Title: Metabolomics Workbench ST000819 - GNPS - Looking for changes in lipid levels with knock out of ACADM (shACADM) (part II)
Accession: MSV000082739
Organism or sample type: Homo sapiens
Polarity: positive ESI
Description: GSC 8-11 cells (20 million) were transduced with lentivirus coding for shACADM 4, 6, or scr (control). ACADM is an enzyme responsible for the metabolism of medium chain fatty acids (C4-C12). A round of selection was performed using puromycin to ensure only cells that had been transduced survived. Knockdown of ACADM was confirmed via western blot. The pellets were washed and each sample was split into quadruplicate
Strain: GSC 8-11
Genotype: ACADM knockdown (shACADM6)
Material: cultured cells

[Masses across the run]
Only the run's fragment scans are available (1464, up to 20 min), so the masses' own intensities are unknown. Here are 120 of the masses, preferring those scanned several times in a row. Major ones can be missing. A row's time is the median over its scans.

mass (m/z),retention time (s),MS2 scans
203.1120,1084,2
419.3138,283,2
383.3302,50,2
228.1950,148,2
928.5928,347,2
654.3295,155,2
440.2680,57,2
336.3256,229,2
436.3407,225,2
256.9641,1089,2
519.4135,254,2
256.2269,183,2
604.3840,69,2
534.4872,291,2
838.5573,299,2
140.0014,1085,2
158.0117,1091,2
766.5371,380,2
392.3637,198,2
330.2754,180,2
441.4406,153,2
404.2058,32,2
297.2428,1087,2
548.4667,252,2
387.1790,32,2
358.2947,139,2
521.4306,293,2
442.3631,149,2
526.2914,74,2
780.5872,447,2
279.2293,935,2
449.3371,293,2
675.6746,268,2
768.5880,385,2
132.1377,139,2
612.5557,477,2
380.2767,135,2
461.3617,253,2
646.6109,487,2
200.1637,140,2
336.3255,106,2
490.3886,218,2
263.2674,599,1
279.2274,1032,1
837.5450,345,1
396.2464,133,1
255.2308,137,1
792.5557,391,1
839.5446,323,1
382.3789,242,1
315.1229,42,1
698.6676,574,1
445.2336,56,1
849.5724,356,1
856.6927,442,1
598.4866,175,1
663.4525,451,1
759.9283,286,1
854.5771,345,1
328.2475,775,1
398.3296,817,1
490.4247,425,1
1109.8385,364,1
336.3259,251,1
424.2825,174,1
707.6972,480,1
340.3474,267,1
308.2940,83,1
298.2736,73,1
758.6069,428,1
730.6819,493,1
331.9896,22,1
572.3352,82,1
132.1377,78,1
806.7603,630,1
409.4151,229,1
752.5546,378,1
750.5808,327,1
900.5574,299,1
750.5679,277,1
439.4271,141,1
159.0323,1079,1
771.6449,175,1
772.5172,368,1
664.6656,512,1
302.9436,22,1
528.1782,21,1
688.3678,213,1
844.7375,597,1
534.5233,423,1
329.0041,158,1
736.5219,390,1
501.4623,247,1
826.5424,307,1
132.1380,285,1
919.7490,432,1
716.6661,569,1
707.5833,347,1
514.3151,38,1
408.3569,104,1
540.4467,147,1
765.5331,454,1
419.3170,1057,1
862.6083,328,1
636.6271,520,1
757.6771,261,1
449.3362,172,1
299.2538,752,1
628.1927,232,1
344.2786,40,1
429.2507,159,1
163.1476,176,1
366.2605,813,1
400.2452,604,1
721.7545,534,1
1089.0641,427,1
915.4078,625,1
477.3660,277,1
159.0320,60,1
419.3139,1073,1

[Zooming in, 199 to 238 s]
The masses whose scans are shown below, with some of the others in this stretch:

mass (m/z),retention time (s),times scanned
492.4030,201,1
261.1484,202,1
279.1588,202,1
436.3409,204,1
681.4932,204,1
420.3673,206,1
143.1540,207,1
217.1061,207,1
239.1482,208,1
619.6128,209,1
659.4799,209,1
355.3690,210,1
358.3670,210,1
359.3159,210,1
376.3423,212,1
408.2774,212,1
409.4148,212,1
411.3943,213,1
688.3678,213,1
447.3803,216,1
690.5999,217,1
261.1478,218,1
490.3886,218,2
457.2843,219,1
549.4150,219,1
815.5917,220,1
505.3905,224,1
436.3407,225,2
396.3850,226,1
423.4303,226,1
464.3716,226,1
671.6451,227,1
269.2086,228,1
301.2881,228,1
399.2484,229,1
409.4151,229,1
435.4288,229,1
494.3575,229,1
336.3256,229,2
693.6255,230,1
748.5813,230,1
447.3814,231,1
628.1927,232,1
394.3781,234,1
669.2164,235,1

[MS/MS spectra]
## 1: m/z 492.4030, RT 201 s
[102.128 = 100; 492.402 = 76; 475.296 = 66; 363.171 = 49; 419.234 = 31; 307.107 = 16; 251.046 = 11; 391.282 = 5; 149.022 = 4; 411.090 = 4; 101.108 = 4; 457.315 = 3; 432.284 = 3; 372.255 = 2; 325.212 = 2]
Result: Best ion formula, uncertain: C30H54NO4+. The call may need more than this one scan.

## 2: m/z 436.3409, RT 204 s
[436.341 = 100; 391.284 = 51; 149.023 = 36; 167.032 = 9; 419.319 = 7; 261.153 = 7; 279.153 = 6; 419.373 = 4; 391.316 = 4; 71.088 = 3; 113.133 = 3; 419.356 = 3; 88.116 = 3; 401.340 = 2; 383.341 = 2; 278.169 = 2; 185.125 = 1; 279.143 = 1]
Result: Best ion formula, uncertain: C26H46NO4+. The call may need more than this one scan. Confidence 0.66.
Peaks: 436.341 C26H46NO4+ precursor | 391.284 C24H39O4+ | 149.023 C8H5O3+ | 113.133 C8H17+

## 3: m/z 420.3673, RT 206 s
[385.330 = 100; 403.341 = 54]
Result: C23H50NO5+; most likely C23H46O5 as [M+NH4]+. No structure assigned. Confidence 0.95.
Peaks: 403.341 C23H47O5+ | 385.330 C23H45O4+
Structure candidates for C23H46O5 [M+NH4]+, most likely first: [3-hydroxy-2,2-bis(hydroxymethyl)propyl] octadecanoate, CCCCCCCCCCCCCCCCCC(=O)OCC(CO)(CO)CO (0.07) | CC(C)CCCCCCCCCCCCCCC(=O)OCC(CO)(CO)CO (0.05) | not listed (0.88)

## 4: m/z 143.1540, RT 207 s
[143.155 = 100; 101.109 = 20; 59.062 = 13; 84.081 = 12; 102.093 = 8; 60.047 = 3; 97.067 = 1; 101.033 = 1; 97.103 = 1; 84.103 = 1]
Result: Best ion formula, uncertain: C8H19N2+. Another ion of the same compound would help confirm this.

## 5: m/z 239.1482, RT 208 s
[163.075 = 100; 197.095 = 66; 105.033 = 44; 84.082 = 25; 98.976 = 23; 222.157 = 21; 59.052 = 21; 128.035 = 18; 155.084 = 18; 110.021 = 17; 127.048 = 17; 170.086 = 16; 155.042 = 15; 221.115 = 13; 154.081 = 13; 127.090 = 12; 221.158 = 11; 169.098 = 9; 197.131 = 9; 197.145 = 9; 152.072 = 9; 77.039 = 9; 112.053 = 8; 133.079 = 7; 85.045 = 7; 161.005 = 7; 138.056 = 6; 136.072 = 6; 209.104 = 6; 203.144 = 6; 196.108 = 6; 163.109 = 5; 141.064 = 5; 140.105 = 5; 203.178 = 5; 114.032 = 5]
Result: By mass alone: 77.039 C6H5+. No formula scored well. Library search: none.

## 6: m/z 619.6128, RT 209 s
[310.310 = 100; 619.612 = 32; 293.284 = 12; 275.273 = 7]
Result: The ion is C40H79N2O2+. Confidence 0.95.
Peaks: 619.612 C40H79N2O2+ precursor | 310.310 C20H40NO+ | 293.284 C20H37O+ | 275.273 C20H35+

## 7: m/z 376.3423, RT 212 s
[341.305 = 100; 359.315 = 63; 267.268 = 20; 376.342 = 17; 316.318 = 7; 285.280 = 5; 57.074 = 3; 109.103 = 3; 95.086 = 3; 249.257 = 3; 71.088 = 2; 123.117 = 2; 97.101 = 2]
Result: C21H46NO4+; most likely C21H42O4 as [M+NH4]+. No structure assigned. Confidence 1.00.
Peaks: 376.342 C21H46NO4+ precursor | 359.315 C21H43O4+ | 341.305 C21H41O3+ | 285.280 C18H37O2+ | 267.268 C18H35O+

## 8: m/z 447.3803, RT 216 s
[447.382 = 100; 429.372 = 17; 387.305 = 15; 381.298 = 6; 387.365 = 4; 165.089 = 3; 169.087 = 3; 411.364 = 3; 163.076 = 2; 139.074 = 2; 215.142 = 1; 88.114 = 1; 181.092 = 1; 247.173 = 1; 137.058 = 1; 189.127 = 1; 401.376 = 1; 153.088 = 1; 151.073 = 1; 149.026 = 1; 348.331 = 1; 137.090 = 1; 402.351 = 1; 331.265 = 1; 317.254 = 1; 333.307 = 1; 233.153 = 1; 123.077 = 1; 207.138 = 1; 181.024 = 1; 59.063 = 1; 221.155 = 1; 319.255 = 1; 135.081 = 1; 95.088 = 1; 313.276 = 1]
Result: C29H51O3+; most likely C29H50O3 as [M+H]+. No structure assigned.

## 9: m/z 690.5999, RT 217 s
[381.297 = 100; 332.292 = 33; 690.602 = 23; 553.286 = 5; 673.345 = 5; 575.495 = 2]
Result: Best ion formula, uncertain: C41H81NNaO5+. Another ion of the same compound would help confirm this. Confidence 0.89.

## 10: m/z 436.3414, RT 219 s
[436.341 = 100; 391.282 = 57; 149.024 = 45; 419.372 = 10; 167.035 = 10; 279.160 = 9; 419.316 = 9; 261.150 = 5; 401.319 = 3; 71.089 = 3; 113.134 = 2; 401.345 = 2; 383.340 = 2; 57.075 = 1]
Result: C26H46NO4+; most likely C26H42O4 as [M+NH4]+. No structure assigned. Confidence 0.93.
Peaks: 436.341 C26H46NO4+ precursor | 419.316 C26H43O4+ | 391.282 C24H39O4+ | 279.160 C16H23O4+ | 167.035 C8H7O4+ | 149.024 C8H5O3+

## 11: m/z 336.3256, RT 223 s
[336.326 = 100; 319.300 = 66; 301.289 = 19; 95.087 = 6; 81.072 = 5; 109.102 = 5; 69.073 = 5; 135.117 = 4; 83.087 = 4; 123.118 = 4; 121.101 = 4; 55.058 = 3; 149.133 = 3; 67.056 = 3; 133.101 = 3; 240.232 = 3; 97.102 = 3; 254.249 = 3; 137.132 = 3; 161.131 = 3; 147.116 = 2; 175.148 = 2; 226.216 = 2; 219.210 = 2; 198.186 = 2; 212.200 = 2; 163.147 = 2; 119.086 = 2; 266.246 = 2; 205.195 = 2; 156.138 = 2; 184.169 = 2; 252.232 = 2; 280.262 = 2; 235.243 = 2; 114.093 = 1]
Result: The ion is C22H42NO+. Confidence 0.99.
Peaks: 336.326 C22H42NO+ precursor | 319.300 C22H39O+ | 301.289 C22H37+ | 240.232 C15H30NO+ | 149.133 C11H17+ | 135.117 C10H15+ | 133.101 C10H13+ | 123.118 C9H15+ | 121.101 C9H13+ | 109.102 C8H13+ | 97.102 C7H13+

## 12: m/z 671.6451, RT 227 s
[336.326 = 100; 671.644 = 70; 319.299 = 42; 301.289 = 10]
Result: The ion is C44H83N2O2+. Confidence 0.98.
Peaks: 671.644 C44H83N2O2+ precursor | 336.326 C22H42NO+ | 319.299 C22H39O+ | 301.289 C22H37+

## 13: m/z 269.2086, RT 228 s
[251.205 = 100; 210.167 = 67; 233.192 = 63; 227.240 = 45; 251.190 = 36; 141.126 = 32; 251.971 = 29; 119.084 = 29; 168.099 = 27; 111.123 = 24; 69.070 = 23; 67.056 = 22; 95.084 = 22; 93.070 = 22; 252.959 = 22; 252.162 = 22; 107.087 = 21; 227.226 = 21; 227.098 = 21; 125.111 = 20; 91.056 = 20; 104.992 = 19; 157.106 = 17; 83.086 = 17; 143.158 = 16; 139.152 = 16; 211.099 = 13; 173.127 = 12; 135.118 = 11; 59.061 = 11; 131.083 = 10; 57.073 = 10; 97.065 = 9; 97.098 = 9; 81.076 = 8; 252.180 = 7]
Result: By mass alone: 69.070 C5H9+. No formula scored well. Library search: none.

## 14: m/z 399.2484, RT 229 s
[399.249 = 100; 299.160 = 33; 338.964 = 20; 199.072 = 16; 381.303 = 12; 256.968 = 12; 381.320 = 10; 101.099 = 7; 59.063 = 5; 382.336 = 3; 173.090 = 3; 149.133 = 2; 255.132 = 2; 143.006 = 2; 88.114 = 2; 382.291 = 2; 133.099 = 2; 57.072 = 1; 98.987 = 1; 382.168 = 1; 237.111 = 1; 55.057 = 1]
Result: Tri(butoxyethyl)phosphate, CCCCOCCOP(=O)(OCCOCCCC)OCCOCCCC or a close isomer (C18H39O7P, [M+H]+).

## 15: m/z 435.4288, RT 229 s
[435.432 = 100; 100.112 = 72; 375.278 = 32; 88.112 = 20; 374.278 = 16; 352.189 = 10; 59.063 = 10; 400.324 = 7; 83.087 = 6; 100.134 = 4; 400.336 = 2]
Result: By mass alone: 100.112 C6H14N+, 88.112 C5H14N+. No formula scored well. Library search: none.

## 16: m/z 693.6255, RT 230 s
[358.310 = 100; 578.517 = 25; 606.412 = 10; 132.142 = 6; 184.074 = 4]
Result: The ion is C44H82N2NaO2+. Another ion of the same compound would help confirm this. Confidence 0.95.
Peaks: 578.517 C37H67N2NaO+• | 358.310 C24H40NO+

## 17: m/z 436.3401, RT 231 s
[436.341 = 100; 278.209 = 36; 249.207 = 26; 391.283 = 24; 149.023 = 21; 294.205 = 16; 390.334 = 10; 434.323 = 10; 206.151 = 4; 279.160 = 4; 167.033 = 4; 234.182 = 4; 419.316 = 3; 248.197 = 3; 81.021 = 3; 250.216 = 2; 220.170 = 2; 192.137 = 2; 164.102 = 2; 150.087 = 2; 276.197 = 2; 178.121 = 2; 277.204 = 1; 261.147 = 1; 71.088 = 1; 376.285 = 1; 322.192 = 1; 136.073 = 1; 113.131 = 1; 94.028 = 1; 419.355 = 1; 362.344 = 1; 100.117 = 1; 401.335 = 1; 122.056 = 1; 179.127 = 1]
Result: The ion is C26H46NO4+. Confidence 0.96. Class: Benzene and substituted derivatives. This scan alone may not settle the call.
Peaks: 436.341 C26H46NO4+ precursor | 419.316 C26H43O4+ | 391.283 C24H39O4+ | 390.334 C25H44NO2+ | 294.205 C17H28NO3+ | 279.160 C16H23O4+ | 276.197 C17H26NO2+ | 250.216 C16H28NO+ | 249.207 C13H29O4+ | 220.170 C14H22NO+ | 192.137 C12H18NO+ | 167.033 C8H7O4+ | 149.023 C8H5O3+

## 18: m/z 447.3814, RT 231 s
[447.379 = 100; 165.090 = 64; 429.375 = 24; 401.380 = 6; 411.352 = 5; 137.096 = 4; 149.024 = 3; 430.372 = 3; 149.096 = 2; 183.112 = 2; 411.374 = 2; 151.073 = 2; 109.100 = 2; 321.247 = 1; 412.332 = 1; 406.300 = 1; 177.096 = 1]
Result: Ranked ion formulas (unconfirmed): C29H51O3+, score 0.94. Top candidate: [M+H]+ of C29H50O3. Under C29H51O3+: fragments: 429.375 C29H49O2+, 401.380 C28H49O+, 165.090 C10H13O2+, 137.096 C9H13O+. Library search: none.

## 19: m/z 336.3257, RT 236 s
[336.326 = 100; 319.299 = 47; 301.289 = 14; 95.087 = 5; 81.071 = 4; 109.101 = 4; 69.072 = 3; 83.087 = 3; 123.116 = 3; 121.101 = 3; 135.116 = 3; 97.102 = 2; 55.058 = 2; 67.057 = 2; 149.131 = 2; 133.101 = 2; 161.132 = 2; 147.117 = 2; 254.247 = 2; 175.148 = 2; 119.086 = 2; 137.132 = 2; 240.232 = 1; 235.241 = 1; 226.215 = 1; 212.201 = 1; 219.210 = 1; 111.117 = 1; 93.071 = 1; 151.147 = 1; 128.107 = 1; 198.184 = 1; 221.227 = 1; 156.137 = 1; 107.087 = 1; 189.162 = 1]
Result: The ion is C22H42NO+. Confidence 1.00.
Peaks: 336.326 C22H42NO+ precursor | 319.299 C22H39O+ | 301.289 C22H37+ | 254.247 C16H32NO+ | 161.132 C12H17+ | 149.131 C11H17+ | 147.117 C11H15+ | 135.116 C10H15+ | 133.101 C10H13+ | 121.101 C9H13+ | 109.101 C8H13+ | 83.087 C6H11+

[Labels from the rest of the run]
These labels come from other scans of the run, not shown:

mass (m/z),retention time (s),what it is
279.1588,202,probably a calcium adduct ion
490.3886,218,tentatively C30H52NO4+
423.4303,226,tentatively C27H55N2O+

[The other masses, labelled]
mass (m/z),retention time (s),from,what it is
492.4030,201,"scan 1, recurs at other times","tentatively C30H54NO4+ (perhaps background, or a peak's tail)"
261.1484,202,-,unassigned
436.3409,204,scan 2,tentatively C26H46NO4+
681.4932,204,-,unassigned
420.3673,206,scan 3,probably C23H46O5 [M+NH4]+
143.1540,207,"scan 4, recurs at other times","tentatively C8H19N2+ (perhaps background, or a peak's tail)"
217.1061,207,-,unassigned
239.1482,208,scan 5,unassigned
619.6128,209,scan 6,C40H79N2O2+
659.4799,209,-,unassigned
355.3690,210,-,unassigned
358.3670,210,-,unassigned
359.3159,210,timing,probably [M+H]+ of the molecule that gives 376.3423 (C21H42O4)
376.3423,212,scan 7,probably C21H42O4 [M+NH4]+
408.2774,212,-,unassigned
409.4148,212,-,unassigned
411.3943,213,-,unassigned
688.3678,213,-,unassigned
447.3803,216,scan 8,probably C29H50O3 [M+H]+
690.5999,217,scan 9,tentatively C41H81NNaO5+
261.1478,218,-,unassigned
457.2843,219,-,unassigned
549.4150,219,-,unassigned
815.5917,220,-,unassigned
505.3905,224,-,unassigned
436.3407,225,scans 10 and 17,probably C26H42O4 [M+NH4]+
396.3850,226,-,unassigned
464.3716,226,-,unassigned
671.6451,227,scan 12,C44H83N2O2+
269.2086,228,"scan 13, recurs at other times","unassigned (perhaps background, or a peak's tail)"
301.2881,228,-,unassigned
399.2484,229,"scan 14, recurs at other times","likely Tri(butoxyethyl)phosphate or an isomer, C18H39O7P [M+H]+, usually a lab contaminant (perhaps background, or a peak's tail)"
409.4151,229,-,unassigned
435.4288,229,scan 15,unassigned
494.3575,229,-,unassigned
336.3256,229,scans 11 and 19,C22H42NO+
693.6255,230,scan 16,probably C44H82N2NaO2+
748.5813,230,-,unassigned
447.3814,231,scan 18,unassigned
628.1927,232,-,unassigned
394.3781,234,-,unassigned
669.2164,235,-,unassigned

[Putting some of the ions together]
- At 212 s, 2 masses probably come from one molecule, C21H42O4: 376.3423 [M+NH4]+ and 359.3159 [M+H]+.